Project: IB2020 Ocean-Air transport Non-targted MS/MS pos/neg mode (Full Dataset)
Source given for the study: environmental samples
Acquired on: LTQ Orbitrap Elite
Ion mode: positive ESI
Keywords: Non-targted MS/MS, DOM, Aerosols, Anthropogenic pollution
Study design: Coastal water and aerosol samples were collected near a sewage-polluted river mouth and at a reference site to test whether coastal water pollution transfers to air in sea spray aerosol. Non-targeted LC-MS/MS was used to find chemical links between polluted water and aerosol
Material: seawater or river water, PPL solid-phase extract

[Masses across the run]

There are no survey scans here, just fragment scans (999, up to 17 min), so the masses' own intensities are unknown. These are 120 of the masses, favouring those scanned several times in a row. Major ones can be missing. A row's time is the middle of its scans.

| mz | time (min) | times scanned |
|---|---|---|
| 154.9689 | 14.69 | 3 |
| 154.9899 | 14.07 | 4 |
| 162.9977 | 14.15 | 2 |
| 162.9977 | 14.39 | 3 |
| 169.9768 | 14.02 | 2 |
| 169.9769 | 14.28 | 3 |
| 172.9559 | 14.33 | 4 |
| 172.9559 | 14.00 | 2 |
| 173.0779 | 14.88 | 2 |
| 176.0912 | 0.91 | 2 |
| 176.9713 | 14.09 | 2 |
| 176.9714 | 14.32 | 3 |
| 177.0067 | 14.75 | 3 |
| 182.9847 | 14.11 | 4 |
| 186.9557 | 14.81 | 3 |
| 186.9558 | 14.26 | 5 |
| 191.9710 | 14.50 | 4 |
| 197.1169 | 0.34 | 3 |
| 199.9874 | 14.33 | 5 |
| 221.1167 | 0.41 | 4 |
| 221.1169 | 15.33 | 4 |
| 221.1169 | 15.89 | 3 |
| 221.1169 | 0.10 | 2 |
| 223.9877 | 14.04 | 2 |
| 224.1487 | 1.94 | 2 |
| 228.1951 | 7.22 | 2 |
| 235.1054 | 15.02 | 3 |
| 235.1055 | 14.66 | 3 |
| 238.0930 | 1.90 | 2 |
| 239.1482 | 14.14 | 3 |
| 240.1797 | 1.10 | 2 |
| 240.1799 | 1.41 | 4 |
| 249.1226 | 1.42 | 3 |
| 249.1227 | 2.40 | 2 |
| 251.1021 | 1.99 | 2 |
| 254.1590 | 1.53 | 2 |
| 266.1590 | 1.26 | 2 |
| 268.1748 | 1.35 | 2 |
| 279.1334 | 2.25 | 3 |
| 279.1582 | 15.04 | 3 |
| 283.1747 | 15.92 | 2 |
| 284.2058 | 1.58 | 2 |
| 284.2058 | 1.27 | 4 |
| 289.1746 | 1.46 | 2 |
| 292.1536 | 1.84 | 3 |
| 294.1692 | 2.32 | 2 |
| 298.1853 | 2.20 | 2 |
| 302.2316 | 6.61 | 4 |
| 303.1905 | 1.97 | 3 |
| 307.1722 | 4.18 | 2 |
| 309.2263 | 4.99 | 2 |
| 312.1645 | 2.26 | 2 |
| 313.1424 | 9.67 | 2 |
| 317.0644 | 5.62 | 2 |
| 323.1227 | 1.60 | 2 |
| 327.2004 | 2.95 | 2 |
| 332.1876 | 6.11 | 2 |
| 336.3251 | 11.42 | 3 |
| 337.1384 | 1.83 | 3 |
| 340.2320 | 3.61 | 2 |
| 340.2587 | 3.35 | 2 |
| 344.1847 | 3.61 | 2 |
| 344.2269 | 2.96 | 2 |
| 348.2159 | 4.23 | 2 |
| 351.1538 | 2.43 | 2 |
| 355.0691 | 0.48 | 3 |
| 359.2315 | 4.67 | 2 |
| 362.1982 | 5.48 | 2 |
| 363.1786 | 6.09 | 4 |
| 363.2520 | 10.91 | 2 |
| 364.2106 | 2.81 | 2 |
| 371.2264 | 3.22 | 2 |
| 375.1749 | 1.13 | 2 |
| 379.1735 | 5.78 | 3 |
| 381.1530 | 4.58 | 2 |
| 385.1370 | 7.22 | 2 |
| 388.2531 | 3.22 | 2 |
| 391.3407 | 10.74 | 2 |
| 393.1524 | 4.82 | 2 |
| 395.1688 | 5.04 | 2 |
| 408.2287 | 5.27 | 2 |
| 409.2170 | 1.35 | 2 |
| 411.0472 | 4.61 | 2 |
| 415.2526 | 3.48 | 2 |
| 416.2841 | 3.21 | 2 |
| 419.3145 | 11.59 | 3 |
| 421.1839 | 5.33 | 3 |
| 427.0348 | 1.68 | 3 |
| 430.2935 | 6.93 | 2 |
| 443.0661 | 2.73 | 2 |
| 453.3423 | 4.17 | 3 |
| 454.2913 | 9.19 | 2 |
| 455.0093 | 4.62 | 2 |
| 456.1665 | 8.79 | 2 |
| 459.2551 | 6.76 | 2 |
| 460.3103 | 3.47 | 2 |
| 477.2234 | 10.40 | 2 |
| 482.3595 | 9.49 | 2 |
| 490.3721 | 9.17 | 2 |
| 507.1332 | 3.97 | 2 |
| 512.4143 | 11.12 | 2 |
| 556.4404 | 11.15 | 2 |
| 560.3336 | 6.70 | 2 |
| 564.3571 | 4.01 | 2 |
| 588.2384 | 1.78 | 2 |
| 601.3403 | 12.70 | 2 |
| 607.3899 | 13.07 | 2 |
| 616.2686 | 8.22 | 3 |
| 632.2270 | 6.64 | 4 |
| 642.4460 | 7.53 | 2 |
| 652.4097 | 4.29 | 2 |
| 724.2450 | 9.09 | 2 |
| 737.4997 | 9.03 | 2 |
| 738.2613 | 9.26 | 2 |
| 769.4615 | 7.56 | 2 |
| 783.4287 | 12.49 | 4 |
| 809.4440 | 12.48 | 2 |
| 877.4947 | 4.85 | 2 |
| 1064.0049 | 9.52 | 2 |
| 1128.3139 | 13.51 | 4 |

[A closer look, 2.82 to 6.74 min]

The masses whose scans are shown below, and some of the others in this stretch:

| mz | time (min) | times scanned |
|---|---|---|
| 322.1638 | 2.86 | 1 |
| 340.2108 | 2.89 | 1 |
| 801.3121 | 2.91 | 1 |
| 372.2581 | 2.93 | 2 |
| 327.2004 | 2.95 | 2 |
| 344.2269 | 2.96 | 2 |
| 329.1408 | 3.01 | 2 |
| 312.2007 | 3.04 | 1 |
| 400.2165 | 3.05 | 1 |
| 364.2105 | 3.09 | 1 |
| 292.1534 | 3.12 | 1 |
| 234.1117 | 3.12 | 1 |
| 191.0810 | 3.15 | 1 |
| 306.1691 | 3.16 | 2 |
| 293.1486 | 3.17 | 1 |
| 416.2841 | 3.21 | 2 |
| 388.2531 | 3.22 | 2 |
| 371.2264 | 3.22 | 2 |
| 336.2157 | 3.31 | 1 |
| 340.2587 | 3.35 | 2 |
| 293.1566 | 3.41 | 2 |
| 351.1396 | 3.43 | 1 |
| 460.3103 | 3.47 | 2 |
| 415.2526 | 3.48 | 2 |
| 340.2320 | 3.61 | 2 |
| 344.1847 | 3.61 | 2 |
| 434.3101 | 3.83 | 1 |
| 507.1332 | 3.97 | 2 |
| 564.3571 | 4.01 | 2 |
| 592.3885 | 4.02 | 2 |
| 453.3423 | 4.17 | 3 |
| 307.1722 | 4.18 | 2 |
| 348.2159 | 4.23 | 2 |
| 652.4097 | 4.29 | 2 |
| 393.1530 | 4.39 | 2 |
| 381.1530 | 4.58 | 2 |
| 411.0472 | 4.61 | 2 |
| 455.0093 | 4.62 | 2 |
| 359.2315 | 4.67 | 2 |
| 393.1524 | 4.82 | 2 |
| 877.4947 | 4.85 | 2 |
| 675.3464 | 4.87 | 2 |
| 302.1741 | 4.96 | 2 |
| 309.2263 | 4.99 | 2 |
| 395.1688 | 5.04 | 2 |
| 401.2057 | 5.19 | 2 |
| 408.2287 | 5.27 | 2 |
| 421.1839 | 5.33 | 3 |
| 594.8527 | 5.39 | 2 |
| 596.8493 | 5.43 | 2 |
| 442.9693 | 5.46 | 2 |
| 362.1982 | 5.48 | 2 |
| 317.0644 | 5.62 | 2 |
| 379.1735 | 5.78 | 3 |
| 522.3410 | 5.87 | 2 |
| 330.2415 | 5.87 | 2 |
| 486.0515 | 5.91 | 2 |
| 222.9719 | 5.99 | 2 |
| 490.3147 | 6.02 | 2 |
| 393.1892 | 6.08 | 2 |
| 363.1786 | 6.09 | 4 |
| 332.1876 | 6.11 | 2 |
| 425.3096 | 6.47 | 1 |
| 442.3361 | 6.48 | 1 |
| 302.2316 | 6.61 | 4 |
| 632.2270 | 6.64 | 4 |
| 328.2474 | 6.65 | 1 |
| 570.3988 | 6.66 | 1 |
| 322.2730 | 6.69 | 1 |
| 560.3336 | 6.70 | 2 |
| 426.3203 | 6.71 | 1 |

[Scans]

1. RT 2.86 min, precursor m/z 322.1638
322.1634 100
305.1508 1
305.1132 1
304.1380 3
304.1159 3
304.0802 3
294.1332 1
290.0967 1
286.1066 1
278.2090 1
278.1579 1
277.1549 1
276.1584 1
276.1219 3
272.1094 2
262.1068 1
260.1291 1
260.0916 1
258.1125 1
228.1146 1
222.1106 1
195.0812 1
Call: Ion formula probably C17H24NO5+. Another ion of the same compound would help confirm this.

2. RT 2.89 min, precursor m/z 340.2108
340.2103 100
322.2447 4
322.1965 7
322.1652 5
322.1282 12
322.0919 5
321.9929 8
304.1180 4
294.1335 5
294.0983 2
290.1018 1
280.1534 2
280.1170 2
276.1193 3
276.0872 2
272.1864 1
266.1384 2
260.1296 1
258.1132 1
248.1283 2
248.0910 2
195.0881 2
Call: Likely calcium adduct ion: CaC12H34N3O5+. Estimated probability 0.52.

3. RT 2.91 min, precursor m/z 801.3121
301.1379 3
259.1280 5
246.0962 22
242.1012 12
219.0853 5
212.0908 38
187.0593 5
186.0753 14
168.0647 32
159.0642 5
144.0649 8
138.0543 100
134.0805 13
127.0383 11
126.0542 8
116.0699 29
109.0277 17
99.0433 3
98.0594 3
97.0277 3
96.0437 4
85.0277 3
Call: Ion formula probably C32H53N2O21+. Estimated probability 0.65.
Fragment ions: 109.0277 C6H5O2+ | 116.0699 C5H10NO2+ | 126.0542 C6H8NO2+ | 127.0383 C6H7O3+ | 134.0805 C5H12NO3+ | 138.0543 C7H8NO2+ | 144.0649 C6H10NO3+ | 159.0642 C7H11O4+ | 168.0647 C8H10NO3+ | 186.0753 C8H12NO4+ | 187.0593 C8H11O5+ | 212.0908 C10H14NO4+ | 219.0853 C9H15O6+ | 242.1012 C11H16NO5+ | 246.0962 C10H16NO6+ | 259.1280 C11H19N2O5+

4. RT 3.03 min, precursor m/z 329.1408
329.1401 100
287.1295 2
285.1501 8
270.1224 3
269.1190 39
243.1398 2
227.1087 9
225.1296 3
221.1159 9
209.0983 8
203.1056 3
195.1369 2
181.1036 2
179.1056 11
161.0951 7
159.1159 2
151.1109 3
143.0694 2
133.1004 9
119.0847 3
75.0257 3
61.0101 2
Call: Precursor loses CO2 to 285.1501, C2H4O2 to 269.1190. Candidate ion formulas, none certain: C16H25O5S+, score 0.85. The first would be C16H24O5S as [M+H]+. Under C16H25O5S+: assigned product ions: 287.1295 C14H23O4S+, 285.1501 C15H25O3S+, 269.1190 C14H21O3S+, 243.1398 C13H23O2S+, 227.1087 C12H19O2S+, 225.1296 C13H21OS+, 221.1159 C13H17O3+, 209.0983 C12H17OS+, 203.1056 C13H15O2+, 195.1369 C12H19O2+, 181.1036 C11H17S+, 179.1056 C11H15O2+, 161.0951 C11H13O+, 159.1159 C12H15+, 151.1109 C10H15O+, 143.0694 C7H11O3+, 133.1004 C10H13+, 119.0847 C9H11+, 75.0257 C3H7S+, 61.0101 C2H5S+. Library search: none.

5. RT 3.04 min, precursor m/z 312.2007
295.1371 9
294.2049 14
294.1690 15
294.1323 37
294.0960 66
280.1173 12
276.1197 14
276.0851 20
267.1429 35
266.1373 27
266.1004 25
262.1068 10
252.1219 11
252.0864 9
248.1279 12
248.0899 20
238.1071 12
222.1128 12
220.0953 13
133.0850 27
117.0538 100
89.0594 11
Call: Ion formula probably C13H30NO7+. A better scan would help confirm this.

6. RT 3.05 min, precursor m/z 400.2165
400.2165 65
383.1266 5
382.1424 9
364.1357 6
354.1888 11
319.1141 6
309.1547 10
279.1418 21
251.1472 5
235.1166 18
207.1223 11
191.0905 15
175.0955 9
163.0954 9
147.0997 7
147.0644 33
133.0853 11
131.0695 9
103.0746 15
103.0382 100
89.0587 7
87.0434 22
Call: C16H34NO10+; most likely C16H30O10 as [M+NH4]+. No structure assigned. Estimated probability 0.89.
Fragment ions: 87.0434 C4H7O2+ | 89.0587 C4H9O2+ | 103.0382 C4H7O3+ | 103.0746 C5H11O2+ | 131.0695 C6H11O3+ | 133.0853 C6H13O3+ | 147.0644 C6H11O4+ | 147.0997 C7H15O3+ | 163.0954 C7H15O4+ | 175.0955 C8H15O4+ | 191.0905 C8H15O5+ | 235.1166 C10H19O6+ (loss of C6H15NO4) | 251.1472 C11H23O6+ (loss of C5H11NO4) | 279.1418 C12H23O7+ (loss of C4H11NO3) | 400.2165 precursor
Ranked candidates for C16H30O10 [M+NH4]+: 0.14 COC(=O)CCOCCOCCOCCOCCOCCOCC(=O)O | 0.11 CCOC(=O)COCCOCCOCCOCCOCCOCC(=O)O (in silico) | 0.75 none of these

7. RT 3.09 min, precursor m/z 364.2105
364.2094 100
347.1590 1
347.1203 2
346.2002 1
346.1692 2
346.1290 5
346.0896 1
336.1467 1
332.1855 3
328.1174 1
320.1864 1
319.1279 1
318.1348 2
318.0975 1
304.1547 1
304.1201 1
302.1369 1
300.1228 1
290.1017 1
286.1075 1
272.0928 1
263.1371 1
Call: Composition C20H30NO5+; not identified further. A better scan would help confirm this.

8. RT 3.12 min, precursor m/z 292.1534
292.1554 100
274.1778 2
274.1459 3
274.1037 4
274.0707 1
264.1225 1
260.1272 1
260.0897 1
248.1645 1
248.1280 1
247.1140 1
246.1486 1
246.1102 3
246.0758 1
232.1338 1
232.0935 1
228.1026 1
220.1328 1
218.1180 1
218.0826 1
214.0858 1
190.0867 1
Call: Precursor loses CH4O to 260.1272, C2H6O to 246.1102. Formula: undetermined. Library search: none.

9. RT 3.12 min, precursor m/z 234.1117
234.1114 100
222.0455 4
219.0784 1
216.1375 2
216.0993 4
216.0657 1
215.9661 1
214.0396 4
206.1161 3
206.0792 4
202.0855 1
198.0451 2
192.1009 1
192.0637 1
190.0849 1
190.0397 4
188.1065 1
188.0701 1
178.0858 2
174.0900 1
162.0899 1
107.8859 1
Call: Composition C13H16NO3+; not identified further.

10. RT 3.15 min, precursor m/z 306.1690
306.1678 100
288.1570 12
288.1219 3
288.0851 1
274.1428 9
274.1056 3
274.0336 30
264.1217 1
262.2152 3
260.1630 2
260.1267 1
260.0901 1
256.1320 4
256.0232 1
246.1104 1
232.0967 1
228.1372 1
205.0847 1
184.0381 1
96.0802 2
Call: C17H24NO4+; most likely C17H23NO4 as [M+H]+. No structure assigned.

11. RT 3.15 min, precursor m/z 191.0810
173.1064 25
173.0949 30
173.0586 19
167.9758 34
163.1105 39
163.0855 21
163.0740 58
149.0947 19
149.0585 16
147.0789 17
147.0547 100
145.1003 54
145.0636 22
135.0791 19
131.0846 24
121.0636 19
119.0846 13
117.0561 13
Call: Precursor loses CO to 163.0855. Fragments with one fitting formula: 135.0791 C9H11O+, 121.0636 C8H9O+, 119.0846 C9H11+. Formula: undetermined. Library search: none.

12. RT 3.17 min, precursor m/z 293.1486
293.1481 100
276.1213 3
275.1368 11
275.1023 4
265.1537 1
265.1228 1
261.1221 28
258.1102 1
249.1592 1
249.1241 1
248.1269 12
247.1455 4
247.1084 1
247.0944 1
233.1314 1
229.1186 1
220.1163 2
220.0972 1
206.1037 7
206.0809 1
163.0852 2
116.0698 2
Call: C15H21N2O4+; most likely C15H20N2O4 as [M+H]+. No structure assigned. Estimated probability 0.75.
Fragment ions: 116.0698 C5H10NO2+ (loss of C10H11NO2) | 163.0852 C9H11N2O+ (loss of C6H10O3) | 206.1037 C11H14N2O2+• | 247.0944 C14H15O4+ (loss of CH6N2) | 248.1269 C14H18NO3+ (loss of CH3NO) | 261.1221 C14H17N2O3+ (loss of CH4O) | 265.1537 C14H21N2O3+ (loss of CO) | 275.1368 C15H19N2O3+ (loss of H2O) | 276.1213 C15H18NO4+ (loss of NH3) | 293.1481 precursor
Ranked candidates for C15H20N2O4 [M+H]+: 0.12 Bripiodionen, CC(C)C1OC(=C2C(=O)C(CC(N)=O)N=C2O)C=CC1C | 0.09 Epiderstatin, CC1CC(C)C(O)=NC1=CC(=O)CC1CC(=O)N=C(O)C1 | 0.79 none of these

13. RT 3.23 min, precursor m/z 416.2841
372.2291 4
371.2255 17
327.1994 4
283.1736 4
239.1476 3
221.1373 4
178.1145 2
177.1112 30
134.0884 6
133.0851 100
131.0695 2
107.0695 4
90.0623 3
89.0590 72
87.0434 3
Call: C18H42NO9+; most likely C18H38O9 as [M+NH4]+. No structure assigned. Estimated probability 0.84.
Fragment ions: 89.0590 C4H9O2+ | 133.0851 C6H13O3+ | 177.1112 C8H17O4+ | 283.1736 C12H27O7+ (loss of C6H15NO2) | 327.1994 C14H31O8+ (loss of C4H11NO) | 371.2255 C16H35O9+ (loss of C2H7N)
Ranked candidates for C18H38O9 [M+NH4]+: 0.41 3,6,9,12,15,18,21,24-octaoxahexacosan-1-ol, CCOCCOCCOCCOCCOCCOCCOCCOCCO | 0.59 none of these

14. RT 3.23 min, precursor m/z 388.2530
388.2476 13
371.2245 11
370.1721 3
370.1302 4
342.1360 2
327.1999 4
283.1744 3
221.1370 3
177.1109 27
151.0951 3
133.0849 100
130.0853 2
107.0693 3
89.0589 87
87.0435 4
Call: Likely Octaethylene glycol, OCCOCCOCCOCCOCCOCCOCCOCCO (C16H34O9, [M+NH4]+). Estimated probability 0.90.
Fragment ions: 87.0435 C4H7O2+ | 89.0589 C4H9O2+ from *CCOCCO | 133.0849 C6H13O3+ from *CCOCCOCCO | 177.1109 C8H17O4+ from *CCOCCOCCOCCO | 371.2245 C16H35O9+ (loss of NH3) | 388.2476 precursor
Ranked candidates for C16H34O9 [M+NH4]+: 0.90 Octaethylene glycol, OCCOCCOCCOCCOCCOCCOCCOCCO | 0.10 none of these

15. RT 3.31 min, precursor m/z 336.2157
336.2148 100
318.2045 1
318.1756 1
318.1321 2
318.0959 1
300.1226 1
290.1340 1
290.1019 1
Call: Likely calcium adduct ion: CaC13H34N3O4+. Estimated probability 0.58.

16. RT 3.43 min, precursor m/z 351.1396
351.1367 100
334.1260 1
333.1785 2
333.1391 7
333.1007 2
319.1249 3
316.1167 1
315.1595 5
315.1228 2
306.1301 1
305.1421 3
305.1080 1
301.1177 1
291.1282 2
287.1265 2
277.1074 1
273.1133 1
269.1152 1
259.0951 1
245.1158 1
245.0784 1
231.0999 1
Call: Ion formula probably C14H27N2O4S2+. This spectrum alone may not be enough to confirm it.

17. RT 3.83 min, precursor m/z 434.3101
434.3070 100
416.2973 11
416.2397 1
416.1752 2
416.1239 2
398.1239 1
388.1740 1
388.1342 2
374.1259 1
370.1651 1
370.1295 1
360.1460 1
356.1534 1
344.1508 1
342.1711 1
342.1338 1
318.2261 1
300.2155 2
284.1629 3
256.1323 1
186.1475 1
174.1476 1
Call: Precursor loses H2O to 416.2973. Candidate ion formulas, none certain: C22H44NO7+, score 0.86. The first would be C22H43NO7 as [M+H]+. Under C22H44NO7+: fragment formulas: 416.2973 C22H42NO6+, 318.2261 C16H32NO5+, 300.2155 C16H30NO4+, 186.1475 C10H20NO2+, 174.1476 C9H20NO2+. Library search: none.

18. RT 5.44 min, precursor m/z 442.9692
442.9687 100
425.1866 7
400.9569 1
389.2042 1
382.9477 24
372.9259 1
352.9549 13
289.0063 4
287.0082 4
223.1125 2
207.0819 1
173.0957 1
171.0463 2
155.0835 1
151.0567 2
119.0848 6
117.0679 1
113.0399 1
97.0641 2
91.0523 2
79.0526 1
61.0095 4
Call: Precursor loses C2H4O2 to 382.9477. Fragments with one fitting formula: 119.0848 C9H11+, 97.0641 C6H9O+. Formula: undetermined. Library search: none.

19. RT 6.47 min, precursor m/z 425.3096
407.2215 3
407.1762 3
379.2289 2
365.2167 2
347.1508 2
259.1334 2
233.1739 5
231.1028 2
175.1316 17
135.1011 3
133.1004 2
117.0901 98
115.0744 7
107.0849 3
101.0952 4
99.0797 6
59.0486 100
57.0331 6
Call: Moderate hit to PPG (7), CC(O)COC(C)COC(C)COC(C)COC(C)COC(C)COC(C)CO; C21H44O8 as [M+H]+. The formula is firmer than the structure.
Fragment ions: 57.0331 C3H5O+ | 59.0486 C3H7O+ | 99.0797 C6H11O+ | 115.0744 C6H11O2+ | 117.0901 C6H13O2+ | 175.1316 C9H19O3+ | 233.1739 C12H25O4+ (loss of C9H20O4)

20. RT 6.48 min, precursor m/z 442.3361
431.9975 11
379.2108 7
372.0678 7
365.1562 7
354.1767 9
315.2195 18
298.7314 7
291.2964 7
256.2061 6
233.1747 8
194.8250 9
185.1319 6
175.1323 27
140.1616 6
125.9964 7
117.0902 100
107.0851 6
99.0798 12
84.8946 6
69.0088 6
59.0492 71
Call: Appears at about the same time as scan 19, and the two masses fit one molecule, C21H44O8, as [M+H]+ there and [M+NH4]+ here. Likely PPG (7), CC(O)COC(C)COC(C)COC(C)COC(C)COC(C)COC(C)CO or a close isomer (C21H44O8, [M+NH4]+). A better scan would help confirm this. Estimated probability 0.85.
Fragment ions: 59.0492 C3H7O+ | 99.0798 C6H11O+ | 107.0851 C8H11+ | 117.0902 C6H13O2+ | 175.1323 C9H19O3+ | 185.1319 C14H17+
Ranked candidates for C21H44O8 [M+NH4]+: 0.45 PPG (7), CC(O)COC(C)COC(C)COC(C)COC(C)COC(C)COC(C)CO | 0.05 CC(O)COCC(C)OCC(C)OCC(C)OCC(C)OCC(C)OCC(C)O | 0.50 none of these

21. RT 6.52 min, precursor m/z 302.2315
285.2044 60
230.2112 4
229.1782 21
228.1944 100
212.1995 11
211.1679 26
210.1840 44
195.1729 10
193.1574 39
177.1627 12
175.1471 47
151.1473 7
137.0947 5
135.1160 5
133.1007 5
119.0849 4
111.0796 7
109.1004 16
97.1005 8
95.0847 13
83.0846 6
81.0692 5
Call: Composition C16H32NO4+; not identified further. Estimated probability 0.93.
Fragment ions: 81.0692 C6H9+ | 83.0846 C6H11+ | 95.0847 C7H11+ | 97.1005 C7H13+ | 109.1004 C8H13+ (loss of C8H19NO4) | 111.0796 C7H11O+ (loss of C9H21NO3) | 119.0849 C9H11+ | 133.1007 C10H13+ | 135.1160 C10H15+ | 137.0947 C9H13O+ | 151.1473 C11H19+ (loss of C5H13NO4) | 175.1471 C13H19+ | 177.1627 C13H21+ | 193.1574 C13H21O+ | 195.1729 C13H23O+ (loss of C3H9NO3) | 210.1840 C13H24NO+ (loss of C3H8O3) | 211.1679 C13H23O2+ (loss of C3H9NO2) | 212.1995 C13H26NO+ (loss of C3H6O3) | 228.1944 C13H26NO2+ (loss of C3H6O2) | 229.1782 C13H25O3+ (loss of C3H7NO) | 285.2044 C16H29O4+ (loss of NH3)

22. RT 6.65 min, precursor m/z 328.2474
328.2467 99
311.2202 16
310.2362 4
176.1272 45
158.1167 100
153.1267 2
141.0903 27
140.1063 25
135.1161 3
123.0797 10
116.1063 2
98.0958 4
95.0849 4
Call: [M+H]+ of C18H33NO4; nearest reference CC(C)CC1NC(=O)CCCCCCCC(C)OC(=O)CC1O, or a close isomer.
Fragment ions: 116.1063 C6H14NO+ | 123.0797 C8H11O+ | 135.1161 C10H15+ (loss of C8H19NO4) | 140.1063 C8H14NO+ (loss of C10H20O3) | 158.1167 C8H16NO2+ (loss of C10H18O2) | 176.1272 C8H18NO3+ (loss of C10H16O) | 310.2362 C18H32NO3+ (loss of H2O) | 328.2467 precursor

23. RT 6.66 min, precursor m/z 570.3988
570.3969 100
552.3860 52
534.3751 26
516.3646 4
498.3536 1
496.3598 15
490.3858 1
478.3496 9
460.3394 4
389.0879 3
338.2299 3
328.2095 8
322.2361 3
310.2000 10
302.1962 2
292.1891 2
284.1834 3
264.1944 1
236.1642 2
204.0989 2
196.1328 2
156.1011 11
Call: C31H56NO8+; most likely C31H55NO8 as [M+H]+. No structure assigned. Estimated probability 0.75.
Fragment ions: 156.1011 C8H14NO2+ | 284.1834 C15H26NO4+ | 310.2000 C17H28NO4+ | 322.2361 C19H32NO3+ | 328.2095 C17H30NO5+ | 338.2299 C19H32NO4+ | 460.3394 C28H46NO4+ | 478.3496 C28H48NO5+ (loss of C3H8O3) | 496.3598 C28H50NO6+ (loss of C3H6O2) | 516.3646 C31H50NO5+ (loss of 3 H2O) | 534.3751 C31H52NO6+ (loss of 2 H2O) | 552.3860 C31H54NO7+ (loss of H2O) | 570.3969 precursor

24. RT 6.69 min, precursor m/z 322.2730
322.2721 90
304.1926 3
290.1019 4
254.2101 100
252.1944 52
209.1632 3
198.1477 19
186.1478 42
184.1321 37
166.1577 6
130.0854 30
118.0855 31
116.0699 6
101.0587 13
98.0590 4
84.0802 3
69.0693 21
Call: C20H36NO2+; most likely C20H35NO2 as [M+H]+. No structure assigned. Estimated probability 0.88.
Fragment ions: 69.0693 C5H9+ | 101.0587 C5H9O2+ | 116.0699 C5H10NO2+ | 118.0855 C5H12NO2+ | 130.0854 C6H12NO2+ (loss of C14H24) | 166.1577 C11H20N+ (loss of C9H16O2) | 184.1321 C10H18NO2+ (loss of C10H18) | 186.1478 C10H20NO2+ (loss of C10H16) | 198.1477 C11H20NO2+ (loss of C9H16) | 252.1944 C15H26NO2+ (loss of C5H10) | 254.2101 C15H28NO2+ (loss of C5H8) | 322.2721 precursor

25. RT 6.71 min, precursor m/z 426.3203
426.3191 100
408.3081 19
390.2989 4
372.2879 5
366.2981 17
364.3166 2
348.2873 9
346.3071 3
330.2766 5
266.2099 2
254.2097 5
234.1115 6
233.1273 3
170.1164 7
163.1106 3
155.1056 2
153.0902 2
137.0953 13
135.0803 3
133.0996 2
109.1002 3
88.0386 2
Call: C24H44NO5+; most likely C24H43NO5 as [M+H]+. No structure assigned. Estimated probability 0.73.
Fragment ions: 88.0386 C3H6NO2+ | 109.1002 C8H13+ | 133.0996 C10H13+ | 135.0803 C9H11O+ | 137.0953 C9H13O+ | 153.0902 C9H13O2+ | 155.1056 C9H15O2+ | 163.1106 C11H15O+ | 170.1164 C9H16NO2+ | 234.1115 C13H16NO3+ | 254.2097 C15H28NO2+ (loss of C9H16O3) | 266.2099 C16H28NO2+ (loss of C8H16O3) | 330.2766 C22H36NO+ | 346.3071 C23H40NO+ (loss of CH4O4) | 348.2873 C22H38NO2+ (loss of C2H6O3) | 366.2981 C22H40NO3+ (loss of C2H4O2) | 372.2879 C24H38NO2+ (loss of 3 H2O) | 408.3081 C24H42NO4+ (loss of H2O) | 426.3191 precursor

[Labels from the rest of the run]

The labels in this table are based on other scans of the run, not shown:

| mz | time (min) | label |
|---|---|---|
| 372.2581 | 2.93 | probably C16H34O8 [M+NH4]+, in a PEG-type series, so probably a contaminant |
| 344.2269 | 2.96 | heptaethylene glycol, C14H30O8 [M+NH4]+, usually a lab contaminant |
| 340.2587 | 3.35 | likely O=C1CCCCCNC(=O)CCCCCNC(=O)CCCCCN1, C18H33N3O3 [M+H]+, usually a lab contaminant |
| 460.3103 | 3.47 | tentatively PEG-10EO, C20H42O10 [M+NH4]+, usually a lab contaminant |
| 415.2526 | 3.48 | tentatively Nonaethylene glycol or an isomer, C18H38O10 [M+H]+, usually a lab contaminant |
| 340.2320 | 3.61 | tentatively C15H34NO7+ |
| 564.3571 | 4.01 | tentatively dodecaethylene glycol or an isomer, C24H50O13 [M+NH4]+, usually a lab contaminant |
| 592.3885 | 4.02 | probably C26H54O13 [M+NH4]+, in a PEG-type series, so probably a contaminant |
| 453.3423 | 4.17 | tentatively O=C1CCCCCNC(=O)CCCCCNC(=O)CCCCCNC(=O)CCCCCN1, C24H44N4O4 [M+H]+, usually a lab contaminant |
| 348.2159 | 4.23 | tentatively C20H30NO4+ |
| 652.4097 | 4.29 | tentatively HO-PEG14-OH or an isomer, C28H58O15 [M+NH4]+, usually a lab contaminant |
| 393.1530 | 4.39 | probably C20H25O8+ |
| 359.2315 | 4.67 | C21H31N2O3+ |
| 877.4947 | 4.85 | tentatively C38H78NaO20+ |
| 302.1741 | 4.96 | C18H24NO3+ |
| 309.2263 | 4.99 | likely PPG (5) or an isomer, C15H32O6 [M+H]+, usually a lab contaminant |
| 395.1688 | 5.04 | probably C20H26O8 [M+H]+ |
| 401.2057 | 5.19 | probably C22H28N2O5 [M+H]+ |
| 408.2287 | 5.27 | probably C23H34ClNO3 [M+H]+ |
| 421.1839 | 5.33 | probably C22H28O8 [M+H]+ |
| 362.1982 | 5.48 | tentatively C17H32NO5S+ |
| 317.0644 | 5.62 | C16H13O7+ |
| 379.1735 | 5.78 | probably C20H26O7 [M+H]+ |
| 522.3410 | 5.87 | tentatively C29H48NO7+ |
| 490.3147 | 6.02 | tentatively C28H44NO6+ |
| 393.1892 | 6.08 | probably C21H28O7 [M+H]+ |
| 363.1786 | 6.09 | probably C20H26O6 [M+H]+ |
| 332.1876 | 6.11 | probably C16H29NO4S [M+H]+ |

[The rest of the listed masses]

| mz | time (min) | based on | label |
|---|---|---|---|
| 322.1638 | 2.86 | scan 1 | tentatively C17H24NO5+ |
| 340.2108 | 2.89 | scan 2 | probably a calcium adduct ion |
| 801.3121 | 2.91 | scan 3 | tentatively C32H53N2O21+ |
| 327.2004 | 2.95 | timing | probably [M+H]+ of the molecule that gives 344.2269 (heptaethylene glycol), usually a lab contaminant |
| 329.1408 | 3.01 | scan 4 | not assigned |
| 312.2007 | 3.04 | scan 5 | tentatively C13H30NO7+ |
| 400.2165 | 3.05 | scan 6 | probably C16H30O10 [M+NH4]+ |
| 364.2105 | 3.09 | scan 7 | probably C20H30NO5+ |
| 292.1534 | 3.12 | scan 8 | not assigned |
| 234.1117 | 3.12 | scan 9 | probably C13H16NO3+ |
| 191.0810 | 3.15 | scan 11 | not assigned |
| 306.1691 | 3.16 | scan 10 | probably C17H23NO4 [M+H]+ |
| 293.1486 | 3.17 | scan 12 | probably C15H20N2O4 [M+H]+ |
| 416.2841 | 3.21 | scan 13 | probably C18H38O9 [M+NH4]+, in a PEG-type series, so probably a contaminant |
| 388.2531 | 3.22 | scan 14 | likely Octaethylene glycol, C16H34O9 [M+NH4]+, usually a lab contaminant |
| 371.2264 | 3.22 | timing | probably [M+H]+ of the molecule that gives 388.2531 (likely Octaethylene glycol), usually a lab contaminant |
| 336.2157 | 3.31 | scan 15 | probably a calcium adduct ion |
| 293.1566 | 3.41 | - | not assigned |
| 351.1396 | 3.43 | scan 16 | tentatively C14H27N2O4S2+ |
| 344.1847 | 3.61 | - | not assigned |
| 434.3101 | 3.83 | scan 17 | not assigned |
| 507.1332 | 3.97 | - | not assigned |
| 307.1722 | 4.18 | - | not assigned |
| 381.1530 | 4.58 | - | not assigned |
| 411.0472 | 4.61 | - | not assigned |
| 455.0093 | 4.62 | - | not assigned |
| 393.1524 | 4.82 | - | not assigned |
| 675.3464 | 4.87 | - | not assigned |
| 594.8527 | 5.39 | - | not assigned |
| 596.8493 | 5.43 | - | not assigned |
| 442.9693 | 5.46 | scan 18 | not assigned |
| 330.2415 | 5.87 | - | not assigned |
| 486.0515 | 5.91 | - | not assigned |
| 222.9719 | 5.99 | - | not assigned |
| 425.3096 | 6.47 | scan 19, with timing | probably [M+H]+ of the molecule that gives 442.3361 (likely PPG (7) or an isomer), usually a lab contaminant |
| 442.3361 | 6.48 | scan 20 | likely PPG (7) or an isomer, C21H44O8 [M+NH4]+, usually a lab contaminant |
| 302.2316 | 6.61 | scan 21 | C16H32NO4+ |
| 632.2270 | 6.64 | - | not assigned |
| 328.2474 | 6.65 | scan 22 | tentatively CC(C)CC1NC(=O)CCCCCCCC(C)OC(=O)CC1O or an isomer, C18H33NO4 [M+H]+ |
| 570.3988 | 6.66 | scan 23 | probably C31H55NO8 [M+H]+ |
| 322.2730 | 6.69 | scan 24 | probably C20H35NO2 [M+H]+ |
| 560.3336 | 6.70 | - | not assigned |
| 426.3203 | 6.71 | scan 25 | probably C24H43NO5 [M+H]+ |

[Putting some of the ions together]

- At 2.96 min, 2 masses probably come from one molecule, heptaethylene glycol (C14H30O8), usually a lab contaminant: 344.2269 [M+NH4]+ and 327.2004 [M+H]+.
- At 3.22 min, 2 masses probably come from one molecule, likely Octaethylene glycol (C16H34O9), usually a lab contaminant: 388.2531 [M+NH4]+ and 371.2264 [M+H]+.
- At 6.48 min, 2 masses probably come from one molecule, likely PPG (7) or an isomer (C21H44O8), usually a lab contaminant: 442.3361 [M+NH4]+ and 425.3096 [M+H]+.